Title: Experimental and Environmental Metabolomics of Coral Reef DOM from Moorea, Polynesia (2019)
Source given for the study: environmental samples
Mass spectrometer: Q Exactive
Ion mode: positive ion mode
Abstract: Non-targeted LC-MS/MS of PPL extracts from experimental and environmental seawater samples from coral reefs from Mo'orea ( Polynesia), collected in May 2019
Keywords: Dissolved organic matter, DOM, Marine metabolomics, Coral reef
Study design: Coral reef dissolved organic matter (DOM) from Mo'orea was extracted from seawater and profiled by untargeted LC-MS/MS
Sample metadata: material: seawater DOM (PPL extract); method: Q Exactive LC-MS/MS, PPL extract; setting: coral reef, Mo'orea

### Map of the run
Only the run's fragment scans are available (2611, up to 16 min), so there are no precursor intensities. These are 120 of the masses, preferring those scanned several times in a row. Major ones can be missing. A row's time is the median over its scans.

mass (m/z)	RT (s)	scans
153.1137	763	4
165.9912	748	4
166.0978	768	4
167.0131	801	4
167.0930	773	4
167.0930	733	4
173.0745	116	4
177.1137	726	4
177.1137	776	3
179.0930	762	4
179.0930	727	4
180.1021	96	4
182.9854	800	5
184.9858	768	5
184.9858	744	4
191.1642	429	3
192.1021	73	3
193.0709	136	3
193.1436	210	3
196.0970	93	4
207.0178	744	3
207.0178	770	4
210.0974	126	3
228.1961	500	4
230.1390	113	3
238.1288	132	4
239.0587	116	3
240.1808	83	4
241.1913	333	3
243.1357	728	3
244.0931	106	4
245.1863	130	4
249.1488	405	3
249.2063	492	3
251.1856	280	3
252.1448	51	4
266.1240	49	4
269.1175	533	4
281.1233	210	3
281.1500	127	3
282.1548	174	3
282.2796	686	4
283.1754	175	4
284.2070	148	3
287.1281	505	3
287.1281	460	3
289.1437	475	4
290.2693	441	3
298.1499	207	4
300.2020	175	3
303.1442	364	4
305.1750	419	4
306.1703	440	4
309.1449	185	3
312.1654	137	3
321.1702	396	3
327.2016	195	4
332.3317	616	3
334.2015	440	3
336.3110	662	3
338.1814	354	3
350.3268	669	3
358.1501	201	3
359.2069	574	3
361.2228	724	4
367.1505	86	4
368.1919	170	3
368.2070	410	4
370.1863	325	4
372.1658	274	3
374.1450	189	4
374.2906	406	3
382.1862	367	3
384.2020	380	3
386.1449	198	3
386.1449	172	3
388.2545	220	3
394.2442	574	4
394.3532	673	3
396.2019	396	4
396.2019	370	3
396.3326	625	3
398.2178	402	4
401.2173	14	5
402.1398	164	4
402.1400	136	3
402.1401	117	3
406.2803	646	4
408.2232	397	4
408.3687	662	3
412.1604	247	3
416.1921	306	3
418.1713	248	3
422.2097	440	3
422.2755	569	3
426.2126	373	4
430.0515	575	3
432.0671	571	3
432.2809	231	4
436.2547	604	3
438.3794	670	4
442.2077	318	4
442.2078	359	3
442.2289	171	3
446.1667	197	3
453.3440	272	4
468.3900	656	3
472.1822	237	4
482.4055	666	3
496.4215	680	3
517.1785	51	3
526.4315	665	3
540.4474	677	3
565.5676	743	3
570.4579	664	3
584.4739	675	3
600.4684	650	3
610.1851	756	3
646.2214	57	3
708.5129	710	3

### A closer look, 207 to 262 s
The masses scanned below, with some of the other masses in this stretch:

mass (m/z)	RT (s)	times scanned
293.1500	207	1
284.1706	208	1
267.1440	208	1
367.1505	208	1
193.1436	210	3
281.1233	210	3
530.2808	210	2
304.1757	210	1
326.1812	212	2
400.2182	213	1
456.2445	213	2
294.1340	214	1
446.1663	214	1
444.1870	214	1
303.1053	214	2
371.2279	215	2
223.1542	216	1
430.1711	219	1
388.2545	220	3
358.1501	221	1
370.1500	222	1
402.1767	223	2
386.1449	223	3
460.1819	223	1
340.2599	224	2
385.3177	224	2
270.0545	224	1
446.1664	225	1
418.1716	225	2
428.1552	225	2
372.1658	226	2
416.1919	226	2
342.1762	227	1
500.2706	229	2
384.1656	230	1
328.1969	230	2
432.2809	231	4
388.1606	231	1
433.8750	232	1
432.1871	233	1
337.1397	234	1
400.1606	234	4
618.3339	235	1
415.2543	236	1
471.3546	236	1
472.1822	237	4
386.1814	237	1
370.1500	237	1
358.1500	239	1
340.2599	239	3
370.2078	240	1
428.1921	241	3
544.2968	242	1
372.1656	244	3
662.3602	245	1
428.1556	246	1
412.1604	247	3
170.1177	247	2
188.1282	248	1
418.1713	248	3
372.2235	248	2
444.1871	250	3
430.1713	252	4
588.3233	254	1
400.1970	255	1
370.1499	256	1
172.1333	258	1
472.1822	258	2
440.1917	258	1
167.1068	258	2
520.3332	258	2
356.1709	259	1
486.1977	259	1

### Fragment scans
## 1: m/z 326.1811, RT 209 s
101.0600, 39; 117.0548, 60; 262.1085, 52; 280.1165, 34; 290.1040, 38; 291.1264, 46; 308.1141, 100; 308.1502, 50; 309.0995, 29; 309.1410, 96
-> Best ion formula, uncertain: C13H28NO8+. A better scan would help confirm this.

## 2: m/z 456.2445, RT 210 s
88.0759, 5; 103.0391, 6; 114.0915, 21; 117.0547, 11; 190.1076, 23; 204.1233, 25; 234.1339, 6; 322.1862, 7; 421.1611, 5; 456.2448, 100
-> Ranked ion formulas (unconfirmed): C19H38NO11+ 0.85. Assuming C19H38NO11+: peaks explained: 322.1862 C14H28NO7+, 234.1339 C10H20NO5+, 204.1233 C9H18NO4+, 190.1076 C8H16NO4+, 117.0547 C5H9O3+, 103.0391 C4H7O3+.

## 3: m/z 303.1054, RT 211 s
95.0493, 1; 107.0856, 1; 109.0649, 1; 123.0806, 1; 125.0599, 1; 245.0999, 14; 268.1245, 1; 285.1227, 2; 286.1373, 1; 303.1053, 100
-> Best ion formula, uncertain: C11H20NaO8+. Confidence 0.75.
Assigned peaks:
- 303.1053 C11H20NaO8+ (precursor)
- 245.0999 C9H18NaO6+
- 125.0599 C7H9O2+
- 123.0806 C8H11O+
- 109.0649 C7H9O+
- 107.0856 C8H11+
- 95.0493 C6H7O+

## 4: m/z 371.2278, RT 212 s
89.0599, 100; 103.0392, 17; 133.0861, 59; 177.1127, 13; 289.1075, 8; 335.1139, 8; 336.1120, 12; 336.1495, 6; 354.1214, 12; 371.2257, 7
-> Tentatively Octaethylene glycol, OCCOCCOCCOCCOCCOCCOCCOCCO (C16H34O9, [M+H]+). Confidence 0.64.
Structure candidates for C16H34O9 [M+H]+, most likely first:
- 64% Octaethylene glycol, OCCOCCOCCOCCOCCOCCOCCOCCO
- 36% something else
Assigned peaks:
- 371.2257 C16H35O9+ (precursor)
- 177.1127 C8H17O4+
- 133.0861 C6H13O3+
- 103.0392 C4H7O3+
- 89.0599 C4H9O2+

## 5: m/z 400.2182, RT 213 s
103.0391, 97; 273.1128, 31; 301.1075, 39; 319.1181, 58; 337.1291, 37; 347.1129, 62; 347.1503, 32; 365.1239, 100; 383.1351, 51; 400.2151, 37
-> Ion C16H34NO10+, likely [M+NH4]+ of C16H30O10; structure open. Much of the strong signal is not assigned to this ion.

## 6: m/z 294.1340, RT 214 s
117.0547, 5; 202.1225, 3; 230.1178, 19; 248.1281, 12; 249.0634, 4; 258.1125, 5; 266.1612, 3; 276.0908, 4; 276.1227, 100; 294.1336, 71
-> Ion C15H20NO5+, likely [M+H]+ of C15H19NO5; structure open. Confidence 0.92.
Assigned peaks:
- 294.1336 C15H20NO5+ (precursor)
- 276.1227 C15H18NO4+
- 258.1125 C15H16NO3+
- 248.1281 C14H18NO3+
- 230.1178 C14H16NO2+
- 117.0547 C5H9O3+

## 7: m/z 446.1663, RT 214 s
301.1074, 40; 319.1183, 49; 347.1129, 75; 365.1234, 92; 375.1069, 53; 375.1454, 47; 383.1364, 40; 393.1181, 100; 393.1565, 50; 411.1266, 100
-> Ion C19H28NO11+, likely [M+NH4]+ of C19H24O11; structure open. Confidence 0.90.
Assigned peaks:
- 393.1181 C19H21O9+
- 375.1069 C19H19O8+
- 365.1234 C18H21O8+
- 347.1129 C18H19O7+
- 319.1183 C17H19O6+
- 301.1074 C17H17O5+

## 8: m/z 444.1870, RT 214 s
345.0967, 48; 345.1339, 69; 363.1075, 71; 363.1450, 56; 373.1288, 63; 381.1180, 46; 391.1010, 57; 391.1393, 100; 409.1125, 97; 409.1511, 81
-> Ion C20H30NO10+, likely [M+NH4]+ of C20H26O10; structure open. Confidence 0.99.
Assigned peaks:
- 409.1511 C20H25O9+
- 391.1393 C20H23O8+
- 381.1180 C18H21O9+
- 373.1288 C20H21O7+
- 363.1450 C19H23O7+
- 363.1075 C18H19O8+
- 345.1339 C19H21O6+
- 345.0967 C18H17O7+

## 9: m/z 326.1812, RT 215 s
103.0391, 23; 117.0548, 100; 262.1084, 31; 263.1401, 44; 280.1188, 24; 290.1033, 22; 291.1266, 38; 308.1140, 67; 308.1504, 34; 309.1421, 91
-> The ion is C13H28NO8+. A better scan would help confirm this.

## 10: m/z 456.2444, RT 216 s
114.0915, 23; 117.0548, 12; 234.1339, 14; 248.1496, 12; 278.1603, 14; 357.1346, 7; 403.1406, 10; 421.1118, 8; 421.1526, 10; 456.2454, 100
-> Ranked ion formulas (unconfirmed): C19H38NO11+ 0.53. Assuming C19H38NO11+: assigned product ions: 278.1603 C12H24NO6+, 248.1496 C11H22NO5+, 234.1339 C10H20NO5+, 117.0548 C5H9O3+.

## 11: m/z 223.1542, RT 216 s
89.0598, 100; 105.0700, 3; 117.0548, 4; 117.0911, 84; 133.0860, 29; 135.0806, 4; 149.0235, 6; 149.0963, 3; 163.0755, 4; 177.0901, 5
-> Tentatively 3,6,9,12-Tetraoxatetradecan-1-ol, CCOCCOCCOCCOCCO (C10H22O5, [M+H]+). Confidence 0.58. Likely class: Organooxygen compounds.
Structure candidates for C10H22O5 [M+H]+, most likely first:
- 58% 3,6,9,12-Tetraoxatetradecan-1-ol, CCOCCOCCOCCOCCO
- 42% something else
Assigned peaks:
- 135.0806 C9H11O+
- 133.0860 C6H13O3+
- 117.0911 C6H13O2+
- 117.0548 C5H9O3+
- 89.0598 C4H9O2+

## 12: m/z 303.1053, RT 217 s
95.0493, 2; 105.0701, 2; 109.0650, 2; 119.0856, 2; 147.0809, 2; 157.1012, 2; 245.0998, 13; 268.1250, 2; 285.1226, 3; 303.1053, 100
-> Best ion formula, uncertain: C11H20NaO8+. Confidence 0.75.
Assigned peaks:
- 303.1053 C11H20NaO8+ (precursor)
- 245.0998 C9H18NaO6+
- 147.0809 C10H11O+
- 119.0856 C9H11+
- 109.0650 C7H9O+
- 105.0701 C8H9+
- 95.0493 C6H7O+

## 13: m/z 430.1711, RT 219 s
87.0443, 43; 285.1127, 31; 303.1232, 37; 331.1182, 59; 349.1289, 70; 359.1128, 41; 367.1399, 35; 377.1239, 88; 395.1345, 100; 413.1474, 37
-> Ion C19H28NO10+, likely [M+NH4]+ of C19H24O10; structure open. Confidence 0.96.
Assigned peaks:
- 395.1345 C19H23O9+
- 377.1239 C19H21O8+
- 367.1399 C18H23O8+
- 359.1128 C19H19O7+
- 349.1289 C18H21O7+
- 331.1182 C18H19O6+
- 303.1232 C17H19O5+
- 285.1127 C17H17O4+
- 87.0443 C4H7O2+

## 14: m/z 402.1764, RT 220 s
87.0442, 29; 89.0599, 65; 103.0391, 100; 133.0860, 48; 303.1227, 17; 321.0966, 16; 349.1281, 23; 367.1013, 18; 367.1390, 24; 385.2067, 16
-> Best ion formula, uncertain: C18H28NO9+. Confidence 0.60.
Assigned peaks:
- 367.1390 C18H23O8+
- 349.1281 C18H21O7+
- 321.0966 C16H17O7+
- 303.1227 C17H19O5+
- 133.0860 C6H13O3+
- 103.0391 C4H7O3+
- 89.0599 C4H9O2+
- 87.0442 C4H7O2+

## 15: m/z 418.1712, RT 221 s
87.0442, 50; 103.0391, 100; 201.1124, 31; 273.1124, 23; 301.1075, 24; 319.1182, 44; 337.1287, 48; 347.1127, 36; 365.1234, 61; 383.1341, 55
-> Best ion formula, uncertain: C18H28NO10+. Confidence 0.72.
Assigned peaks:
- 383.1341 C18H23O9+
- 365.1234 C18H21O8+
- 347.1127 C18H19O7+
- 337.1287 C17H21O7+
- 319.1182 C17H19O6+
- 301.1075 C17H17O5+
- 273.1124 C16H17O4+
- 201.1124 C10H17O4+
- 103.0391 C4H7O3+
- 87.0442 C4H7O2+

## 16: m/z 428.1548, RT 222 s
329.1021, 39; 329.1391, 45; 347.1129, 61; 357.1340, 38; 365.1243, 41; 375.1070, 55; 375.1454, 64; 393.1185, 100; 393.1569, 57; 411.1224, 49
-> Ion C19H26NO10+, likely [M+NH4]+ of C19H22O10; structure open. Confidence 0.90.
Assigned peaks:
- 393.1185 C19H21O9+
- 375.1070 C19H19O8+
- 365.1243 C18H21O8+
- 347.1129 C18H19O7+
- 329.1021 C18H17O6+

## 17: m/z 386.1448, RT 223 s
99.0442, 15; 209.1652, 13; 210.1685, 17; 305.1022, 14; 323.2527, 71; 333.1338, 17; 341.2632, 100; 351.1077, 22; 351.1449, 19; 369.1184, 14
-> Ion C17H24NO9+, likely [M+NH4]+ of C17H20O9; structure open. Much of the strong signal is not assigned to this ion.

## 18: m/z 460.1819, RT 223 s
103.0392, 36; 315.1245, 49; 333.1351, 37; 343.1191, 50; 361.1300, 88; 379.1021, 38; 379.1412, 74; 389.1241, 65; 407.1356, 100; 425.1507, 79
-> The ion is C20H30NO11+. Confidence 0.99.
Assigned peaks:
- 407.1356 C20H23O9+
- 389.1241 C20H21O8+
- 379.1021 C18H19O9+
- 343.1191 C19H19O6+
- 103.0392 C4H7O3+

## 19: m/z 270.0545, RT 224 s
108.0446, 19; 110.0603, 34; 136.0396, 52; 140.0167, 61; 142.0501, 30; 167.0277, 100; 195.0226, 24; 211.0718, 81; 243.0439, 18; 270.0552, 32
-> Ion C10H12N3O4S+, likely [M+H]+ of C10H11N3O4S; structure open. Confidence 0.72. Likely class: Carboxylic acids and derivatives.
Assigned peaks:
- 270.0552 C10H12N3O4S+ (precursor)
- 243.0439 C9H11N2O4S+
- 211.0718 C9H11N2O4+
- 195.0226 C8H7N2O2S+
- 167.0277 C7H7N2OS+
- 142.0501 C6H8NO3+
- 140.0167 C6H6NOS+
- 136.0396 C7H6NO2+
- 110.0603 C6H8NO+
- 108.0446 C6H6NO+

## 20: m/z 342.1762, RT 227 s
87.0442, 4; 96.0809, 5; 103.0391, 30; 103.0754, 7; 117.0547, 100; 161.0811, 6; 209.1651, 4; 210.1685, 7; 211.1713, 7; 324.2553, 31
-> [M+NH4]+ of C13H24O9; a weak lead is COC(=O)COCCOCCOCCOCCOCC(=O)O or something close to it. Confidence 0.50.
Structure candidates for C13H24O9 [M+NH4]+, most likely first:
- 27% COC(=O)COCCOCCOCCOCCOCC(=O)O
- 73% something else
Assigned peaks:
- 161.0811 C7H13O4+
- 117.0547 C5H9O3+
- 103.0754 C5H11O2+
- 103.0391 C4H7O3+
- 87.0442 C4H7O2+

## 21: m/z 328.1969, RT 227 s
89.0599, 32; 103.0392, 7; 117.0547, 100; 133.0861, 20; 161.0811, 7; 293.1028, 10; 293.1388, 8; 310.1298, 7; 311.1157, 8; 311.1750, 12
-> [M+NH4]+ of C13H26O8; a weak lead is COC(=O)COCCOCCOCCOCCOCCO or something close to it. Confidence 0.52.
Structure candidates for C13H26O8 [M+NH4]+, most likely first:
- 24% COC(=O)COCCOCCOCCOCCOCCO
- 76% something else
Assigned peaks:
- 161.0811 C7H13O4+
- 133.0861 C6H13O3+
- 117.0547 C5H9O3+
- 103.0392 C4H7O3+
- 89.0599 C4H9O2+

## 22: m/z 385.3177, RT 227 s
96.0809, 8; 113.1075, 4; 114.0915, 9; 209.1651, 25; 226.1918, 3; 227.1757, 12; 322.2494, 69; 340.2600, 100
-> Ranked ion formulas (unconfirmed): C20H41N4O3+ 0.76. Top candidate: [M+H]+ of C20H40N4O3. Assuming C20H41N4O3+: assigned ions: 340.2600 C18H34N3O3+, 322.2494 C18H32N3O2+, 227.1757 C12H23N2O2+, 209.1651 C12H21N2O+, 114.0915 C6H12NO+, 96.0809 C6H10N+. Precursor loses C2H7N to 340.2600.

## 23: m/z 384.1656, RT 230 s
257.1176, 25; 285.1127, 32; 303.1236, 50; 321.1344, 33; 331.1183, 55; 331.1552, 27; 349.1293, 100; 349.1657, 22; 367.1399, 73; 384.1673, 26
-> The ion is C18H26NO8+. Confidence 1.00.
Assigned peaks:
- 384.1673 C18H26NO8+ (precursor)
- 367.1399 C18H23O8+
- 349.1293 C18H21O7+
- 331.1183 C18H19O6+
- 321.1344 C17H21O6+
- 303.1236 C17H19O5+
- 285.1127 C17H17O4+
- 257.1176 C16H17O3+

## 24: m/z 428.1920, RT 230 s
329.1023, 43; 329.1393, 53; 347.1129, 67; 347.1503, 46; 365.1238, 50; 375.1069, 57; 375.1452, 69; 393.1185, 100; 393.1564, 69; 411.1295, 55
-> Ion C20H30NO9+, likely [M+NH4]+ of C20H26O9; structure open. Confidence 0.97.
Assigned peaks:
- 375.1452 C20H23O7+
- 365.1238 C18H21O8+
- 347.1503 C19H23O6+
- 347.1129 C18H19O7+
- 329.1393 C19H21O5+
- 329.1023 C18H17O6+

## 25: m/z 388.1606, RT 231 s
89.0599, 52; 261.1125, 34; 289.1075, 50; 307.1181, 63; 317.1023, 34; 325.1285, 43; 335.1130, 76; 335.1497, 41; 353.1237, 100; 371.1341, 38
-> Ion C17H26NO9+, likely [M+NH4]+ of C17H22O9; structure open. Confidence 0.98. Likely class: Prenol lipids.
Assigned peaks:
- 371.1341 C17H23O9+
- 353.1237 C17H21O8+
- 335.1130 C17H19O7+
- 325.1285 C16H21O7+
- 317.1023 C17H17O6+
- 307.1181 C16H19O6+
- 289.1075 C16H17O5+
- 261.1125 C15H17O4+
- 89.0599 C4H9O2+

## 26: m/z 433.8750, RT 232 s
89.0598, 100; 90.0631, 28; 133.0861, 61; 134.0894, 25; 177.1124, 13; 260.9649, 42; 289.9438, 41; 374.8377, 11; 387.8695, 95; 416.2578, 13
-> Likely inorganic or metal-containing ion. Confidence 0.80.

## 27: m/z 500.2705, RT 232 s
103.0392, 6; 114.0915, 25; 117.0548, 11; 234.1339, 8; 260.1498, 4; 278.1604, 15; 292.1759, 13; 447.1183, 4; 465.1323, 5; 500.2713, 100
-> Ranked ion formulas (unconfirmed): C21H42NO12+ 0.75. Assuming C21H42NO12+: fragment formulas: 292.1759 C13H26NO6+, 278.1604 C12H24NO6+, 260.1498 C12H22NO5+, 234.1339 C10H20NO5+, 117.0548 C5H9O3+, 103.0392 C4H7O3+.

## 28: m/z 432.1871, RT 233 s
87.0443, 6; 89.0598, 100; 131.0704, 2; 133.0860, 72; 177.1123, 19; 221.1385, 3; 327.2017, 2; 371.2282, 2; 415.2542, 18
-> Best ion formula, uncertain: C19H30NO10+. Confidence 0.81.
Assigned peaks:
- 177.1123 C8H17O4+
- 133.0860 C6H13O3+
- 89.0598 C4H9O2+
- 87.0443 C4H7O2+

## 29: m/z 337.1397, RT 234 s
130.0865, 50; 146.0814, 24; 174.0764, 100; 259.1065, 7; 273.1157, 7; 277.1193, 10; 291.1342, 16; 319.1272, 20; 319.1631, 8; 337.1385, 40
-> The ion is C16H21N2O6+. Confidence 0.99.
Assigned peaks:
- 337.1385 C16H21N2O6+ (precursor)
- 291.1342 C15H19N2O4+
- 277.1193 C14H17N2O4+
- 174.0764 C7H12NO4+
- 146.0814 C6H12NO3+
- 130.0865 C6H12NO2+

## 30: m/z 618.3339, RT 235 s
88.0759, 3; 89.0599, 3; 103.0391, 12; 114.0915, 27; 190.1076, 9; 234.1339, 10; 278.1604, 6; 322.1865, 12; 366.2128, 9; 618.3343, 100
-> Ranked ion formulas (unconfirmed): C26H52NO15+ 0.73. Assuming C26H52NO15+: assigned ions: 366.2128 C16H32NO8+, 322.1865 C14H28NO7+, 278.1604 C12H24NO6+, 234.1339 C10H20NO5+, 190.1076 C8H16NO4+, 103.0391 C4H7O3+, 89.0599 C4H9O2+.

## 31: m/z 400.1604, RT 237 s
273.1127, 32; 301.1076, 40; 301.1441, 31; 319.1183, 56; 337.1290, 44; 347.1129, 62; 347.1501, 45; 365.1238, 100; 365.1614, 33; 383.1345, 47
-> Ion C18H26NO9+, likely [M+NH4]+ of C18H22O9; structure open. Confidence 0.99.
Assigned peaks:
- 383.1345 C18H23O9+
- 365.1238 C18H21O8+
- 347.1129 C18H19O7+
- 337.1290 C17H21O7+
- 319.1183 C17H19O6+
- 301.1076 C17H17O5+
- 273.1127 C16H17O4+

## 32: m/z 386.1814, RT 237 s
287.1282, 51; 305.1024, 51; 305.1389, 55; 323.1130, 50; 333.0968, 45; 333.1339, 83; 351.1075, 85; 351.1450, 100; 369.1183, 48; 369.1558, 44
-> Ion C18H28NO8+, likely [M+NH4]+ of C18H24O8; structure open. Confidence 0.98.
Assigned peaks:
- 369.1558 C18H25O8+
- 351.1450 C18H23O7+
- 333.1339 C18H21O6+
- 323.1130 C16H19O7+
- 305.1389 C17H21O5+
- 305.1024 C16H17O6+
- 287.1282 C17H19O4+

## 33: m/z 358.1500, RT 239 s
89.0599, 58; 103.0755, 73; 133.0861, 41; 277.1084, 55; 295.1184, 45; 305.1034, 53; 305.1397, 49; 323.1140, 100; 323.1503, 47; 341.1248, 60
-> Ion C16H24NO8+, likely [M+NH4]+ of C16H20O8; structure open. Confidence 0.99.
Assigned peaks:
- 323.1140 C16H19O7+
- 305.1034 C16H17O6+
- 295.1184 C15H19O6+
- 277.1084 C15H17O5+
- 133.0861 C6H13O3+
- 103.0755 C5H11O2+
- 89.0599 C4H9O2+

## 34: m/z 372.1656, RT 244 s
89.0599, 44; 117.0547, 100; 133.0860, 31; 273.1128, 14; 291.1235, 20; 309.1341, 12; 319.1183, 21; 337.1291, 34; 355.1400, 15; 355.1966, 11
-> Ion C17H26NO8+, likely [M+NH4]+ of C17H22O8; structure open. Confidence 0.90.
Assigned peaks:
- 355.1400 C17H23O8+
- 337.1291 C17H21O7+
- 319.1183 C17H19O6+
- 309.1341 C16H21O6+
- 291.1235 C16H19O5+
- 273.1128 C16H17O4+
- 133.0860 C6H13O3+
- 117.0547 C5H9O3+
- 89.0599 C4H9O2+

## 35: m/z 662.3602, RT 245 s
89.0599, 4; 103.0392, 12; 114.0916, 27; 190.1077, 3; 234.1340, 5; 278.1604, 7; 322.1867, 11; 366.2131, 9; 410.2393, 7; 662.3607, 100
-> Ion C28H56NO16+, likely [2M+NH4]+ of C14H26O8; structure open. Another ion of the same compound would help confirm this. Confidence 0.71.
Assigned peaks:
- 662.3607 C28H56NO16+ (precursor)
- 410.2393 C18H36NO9+
- 366.2131 C16H32NO8+
- 322.1867 C14H28NO7+
- 278.1604 C12H24NO6+
- 234.1340 C10H20NO5+
- 190.1077 C8H16NO4+
- 114.0916 C6H12NO+
- 103.0392 C4H7O3+
- 89.0599 C4H9O2+

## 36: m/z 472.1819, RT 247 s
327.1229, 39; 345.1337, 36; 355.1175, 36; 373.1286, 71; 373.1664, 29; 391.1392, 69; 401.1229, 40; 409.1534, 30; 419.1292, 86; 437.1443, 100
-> Ion C21H30NO11+, likely [M+NH4]+ of C21H26O11; structure open. Confidence 0.98.
Assigned peaks:
- 437.1443 C21H25O10+
- 401.1229 C21H21O8+
- 391.1392 C20H23O8+
- 373.1286 C20H21O7+
- 355.1175 C20H19O6+
- 345.1337 C19H21O6+
- 327.1229 C19H19O5+

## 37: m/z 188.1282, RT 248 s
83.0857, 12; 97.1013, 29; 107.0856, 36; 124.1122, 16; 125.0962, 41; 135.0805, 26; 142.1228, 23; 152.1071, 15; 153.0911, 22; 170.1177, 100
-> Tentatively 9-amino-9-oxononanoic acid, NC(=O)CCCCCCCC(=O)O (C9H17NO3, [M+H]+). Confidence 0.53. Likely class: Fatty Acyls.
Structure candidates for C9H17NO3 [M+H]+, most likely first:
- 53% 9-amino-9-oxononanoic acid, NC(=O)CCCCCCCC(=O)O
- 7% 8-amino-7-oxononanoic acid, CC(N)C(=O)CCCCCC(=O)O
- 5% 8-amino-2-methyl-8-oxooctanoic acid, CC(CCCCCC(N)=O)C(=O)O
- 35% something else
Assigned peaks:
- 170.1177 C9H16NO2+
- 153.0911 C9H13O2+
- 152.1071 C9H14NO+
- 142.1228 C8H16NO+
- 135.0805 C9H11O+
- 125.0962 C8H13O+
- 124.1122 C8H14N+
- 107.0856 C8H11+
- 97.1013 C7H13+
- 83.0857 C6H11+

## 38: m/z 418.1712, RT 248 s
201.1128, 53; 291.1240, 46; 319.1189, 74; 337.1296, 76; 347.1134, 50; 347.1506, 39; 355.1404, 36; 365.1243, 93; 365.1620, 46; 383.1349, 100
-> Ion C18H28NO10+, likely [M+NH4]+ of C18H24O10; structure open. Confidence 0.95.
Assigned peaks:
- 383.1349 C18H23O9+
- 365.1243 C18H21O8+
- 355.1404 C17H23O8+
- 347.1134 C18H19O7+
- 337.1296 C17H21O7+
- 319.1189 C17H19O6+
- 291.1240 C16H19O5+
- 201.1128 C10H17O4+

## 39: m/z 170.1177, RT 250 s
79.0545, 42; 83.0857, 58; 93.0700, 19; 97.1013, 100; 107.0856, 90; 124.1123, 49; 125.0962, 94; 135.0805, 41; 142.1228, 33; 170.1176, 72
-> Elutes with scan 37, and the two masses fit one molecule, C9H17NO3, as [M+H]+ there and [M+H-H2O]+ here. So this ion is probably C9H16NO2+.
Assigned peaks:
- 170.1176 C9H16NO2+ (precursor)
- 142.1228 C8H16NO+
- 135.0805 C9H11O+
- 125.0962 C8H13O+
- 124.1123 C8H14N+
- 107.0856 C8H11+
- 97.1013 C7H13+
- 93.0700 C7H9+
- 83.0857 C6H11+
- 79.0545 C6H7+

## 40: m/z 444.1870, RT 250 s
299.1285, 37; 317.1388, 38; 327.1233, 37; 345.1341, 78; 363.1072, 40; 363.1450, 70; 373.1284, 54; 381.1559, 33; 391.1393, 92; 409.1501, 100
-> Ion C20H30NO10+, likely [M+NH4]+ of C20H26O10; structure open. Confidence 0.97.
Assigned peaks:
- 409.1501 C20H25O9+
- 391.1393 C20H23O8+
- 381.1559 C19H25O8+
- 373.1284 C20H21O7+
- 363.1450 C19H23O7+
- 363.1072 C18H19O8+
- 345.1341 C19H21O6+
- 327.1233 C19H19O5+
- 317.1388 C18H21O5+
- 299.1285 C18H19O4+

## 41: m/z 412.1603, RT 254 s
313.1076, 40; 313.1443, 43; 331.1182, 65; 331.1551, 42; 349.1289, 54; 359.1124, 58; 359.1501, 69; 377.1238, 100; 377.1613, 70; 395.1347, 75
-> Ion C19H26NO9+, likely [M+NH4]+ of C19H22O9; structure open. Confidence 0.92.
Assigned peaks:
- 395.1347 C19H23O9+
- 377.1238 C19H21O8+
- 359.1124 C19H19O7+
- 349.1289 C18H21O7+
- 331.1182 C18H19O6+
- 313.1076 C18H17O5+

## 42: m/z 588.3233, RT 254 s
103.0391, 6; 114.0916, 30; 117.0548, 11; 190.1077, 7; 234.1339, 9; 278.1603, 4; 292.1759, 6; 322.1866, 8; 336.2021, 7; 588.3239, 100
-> Ranked ion formulas (unconfirmed): C25H50NO14+ 0.76. Assuming C25H50NO14+: fragment formulas: 336.2021 C15H30NO7+, 322.1866 C14H28NO7+, 292.1759 C13H26NO6+, 278.1603 C12H24NO6+, 234.1339 C10H20NO5+, 190.1077 C8H16NO4+, 117.0548 C5H9O3+, 103.0391 C4H7O3+.

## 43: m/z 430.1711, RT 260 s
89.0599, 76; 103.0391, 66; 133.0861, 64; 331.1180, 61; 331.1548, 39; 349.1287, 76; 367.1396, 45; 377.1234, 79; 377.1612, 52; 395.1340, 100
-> Ion C19H28NO10+, likely [M+NH4]+ of C19H24O10; structure open. Confidence 0.97.
Assigned peaks:
- 395.1340 C19H23O9+
- 377.1234 C19H21O8+
- 367.1396 C18H23O8+
- 349.1287 C18H21O7+
- 331.1180 C18H19O6+
- 133.0861 C6H13O3+
- 103.0391 C4H7O3+
- 89.0599 C4H9O2+

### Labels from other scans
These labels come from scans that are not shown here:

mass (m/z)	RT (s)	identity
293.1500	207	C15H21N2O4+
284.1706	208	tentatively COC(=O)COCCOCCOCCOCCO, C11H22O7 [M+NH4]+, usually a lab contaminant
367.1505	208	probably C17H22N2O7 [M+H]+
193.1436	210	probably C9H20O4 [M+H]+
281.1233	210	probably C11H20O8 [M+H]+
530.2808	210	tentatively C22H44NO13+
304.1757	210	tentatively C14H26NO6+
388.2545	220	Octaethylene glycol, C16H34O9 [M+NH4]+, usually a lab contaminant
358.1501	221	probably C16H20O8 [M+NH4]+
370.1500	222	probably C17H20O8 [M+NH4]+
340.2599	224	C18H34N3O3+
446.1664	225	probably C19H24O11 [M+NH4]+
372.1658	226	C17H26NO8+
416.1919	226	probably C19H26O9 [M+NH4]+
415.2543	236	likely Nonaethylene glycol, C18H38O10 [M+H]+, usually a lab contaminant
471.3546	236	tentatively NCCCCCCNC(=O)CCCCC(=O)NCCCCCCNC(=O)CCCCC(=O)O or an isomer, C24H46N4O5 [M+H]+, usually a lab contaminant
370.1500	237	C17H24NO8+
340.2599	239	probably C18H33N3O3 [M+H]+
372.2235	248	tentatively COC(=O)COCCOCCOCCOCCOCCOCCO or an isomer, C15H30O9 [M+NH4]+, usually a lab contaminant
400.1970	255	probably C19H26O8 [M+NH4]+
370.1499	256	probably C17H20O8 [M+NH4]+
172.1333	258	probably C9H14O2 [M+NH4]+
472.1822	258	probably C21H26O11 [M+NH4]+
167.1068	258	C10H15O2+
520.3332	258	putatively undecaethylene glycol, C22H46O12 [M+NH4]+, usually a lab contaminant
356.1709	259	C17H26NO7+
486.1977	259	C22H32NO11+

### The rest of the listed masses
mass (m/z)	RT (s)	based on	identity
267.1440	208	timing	probably [M+H]+ of the molecule that gives 284.1706 (tentatively COC(=O)COCCOCCOCCOCCO), usually a lab contaminant
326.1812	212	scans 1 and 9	tentatively C13H28NO8+
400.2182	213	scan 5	probably C16H30O10 [M+NH4]+ (the spectrum may be mixed)
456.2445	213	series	likely a PEG-type polymer or detergent, in a series with steps of C2H4O
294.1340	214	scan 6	probably C15H19NO5 [M+H]+
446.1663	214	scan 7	probably C19H24O11 [M+NH4]+
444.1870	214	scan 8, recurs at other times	probably C20H26O10 [M+NH4]+ (perhaps background, or a peak's tail)
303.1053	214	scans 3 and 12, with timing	probably [M+Na]+ of the molecule that gives 281.1233 (C11H20O8)
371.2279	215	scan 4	tentatively Octaethylene glycol, C16H34O9 [M+H]+, usually a lab contaminant
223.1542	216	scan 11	tentatively 3,6,9,12-Tetraoxatetradecan-1-ol, C10H22O5 [M+H]+, usually a lab contaminant
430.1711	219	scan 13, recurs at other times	probably C19H24O10 [M+NH4]+ (perhaps background, or a peak's tail)
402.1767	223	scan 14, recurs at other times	tentatively C18H28NO9+ (perhaps background, or a peak's tail)
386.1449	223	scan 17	probably C17H20O9 [M+NH4]+ (the spectrum may be mixed)
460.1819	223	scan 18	C20H30NO11+
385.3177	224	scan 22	not assigned
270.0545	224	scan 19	probably C10H11N3O4S [M+H]+
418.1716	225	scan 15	tentatively C18H28NO10+
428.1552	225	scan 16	probably C19H22O10 [M+NH4]+
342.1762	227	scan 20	tentatively COC(=O)COCCOCCOCCOCCOCC(=O)O or an isomer, C13H24O9 [M+NH4]+, usually a lab contaminant
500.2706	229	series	likely a PEG-type polymer or detergent, in a series with steps of C2H4O
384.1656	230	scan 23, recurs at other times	C18H26NO8+ (perhaps background, or a peak's tail)
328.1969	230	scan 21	tentatively COC(=O)COCCOCCOCCOCCOCCO or an isomer, C13H26O8 [M+NH4]+, usually a lab contaminant
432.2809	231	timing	probably [M+NH4]+ of the molecule that gives 415.2543 (likely Nonaethylene glycol), usually a lab contaminant
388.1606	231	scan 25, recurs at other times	probably C17H22O9 [M+NH4]+ (perhaps background, or a peak's tail)
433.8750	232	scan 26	probably an inorganic or metal-containing ion
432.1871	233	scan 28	tentatively C19H30NO10+
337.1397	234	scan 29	C16H21N2O6+
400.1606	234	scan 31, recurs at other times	probably C18H22O9 [M+NH4]+ (perhaps background, or a peak's tail)
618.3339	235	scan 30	not assigned
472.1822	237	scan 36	probably C21H26O11 [M+NH4]+
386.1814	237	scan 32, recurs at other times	probably C18H24O8 [M+NH4]+ (perhaps background, or a peak's tail)
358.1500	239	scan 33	probably C16H20O8 [M+NH4]+
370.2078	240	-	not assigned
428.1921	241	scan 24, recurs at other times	probably C20H26O9 [M+NH4]+ (perhaps background, or a peak's tail)
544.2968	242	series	likely a PEG-type polymer or detergent, in a series with steps of C2H4O
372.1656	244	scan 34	probably C17H22O8 [M+NH4]+
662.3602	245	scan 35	probably C14H26O8 [2M+NH4]+
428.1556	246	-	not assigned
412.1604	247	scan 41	probably C19H22O9 [M+NH4]+
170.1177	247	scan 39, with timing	probably [M+H-H2O]+ of the molecule that gives 188.1282 (tentatively 9-amino-9-oxononanoic acid)
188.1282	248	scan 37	tentatively 9-amino-9-oxononanoic acid, C9H17NO3 [M+H]+
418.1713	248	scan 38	probably C18H24O10 [M+NH4]+
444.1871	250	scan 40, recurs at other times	probably C20H26O10 [M+NH4]+ (perhaps background, or a peak's tail)
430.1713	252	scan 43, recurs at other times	probably C19H24O10 [M+NH4]+ (perhaps background, or a peak's tail)
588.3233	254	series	likely a PEG-type polymer or detergent, in a series with steps of C2H4O
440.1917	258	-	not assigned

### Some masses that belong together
- At 208 s, 2 masses probably come from one molecule, tentatively COC(=O)COCCOCCOCCOCCO (C11H22O7), usually a lab contaminant: 284.1706 [M+NH4]+ and 267.1440 [M+H]+.
- At 210 s, 2 masses probably come from one molecule, C11H20O8: 281.1233 [M+H]+ and 303.1053 [M+Na]+.
- At 236 s, 2 masses probably come from one molecule, likely Nonaethylene glycol (C18H38O10), usually a lab contaminant: 415.2543 [M+H]+ and 432.2809 [M+NH4]+.
- At 248 s, 2 masses probably come from one molecule, tentatively 9-amino-9-oxononanoic acid (C9H17NO3): 188.1282 [M+H]+ and 170.1177 [M+H-H2O]+.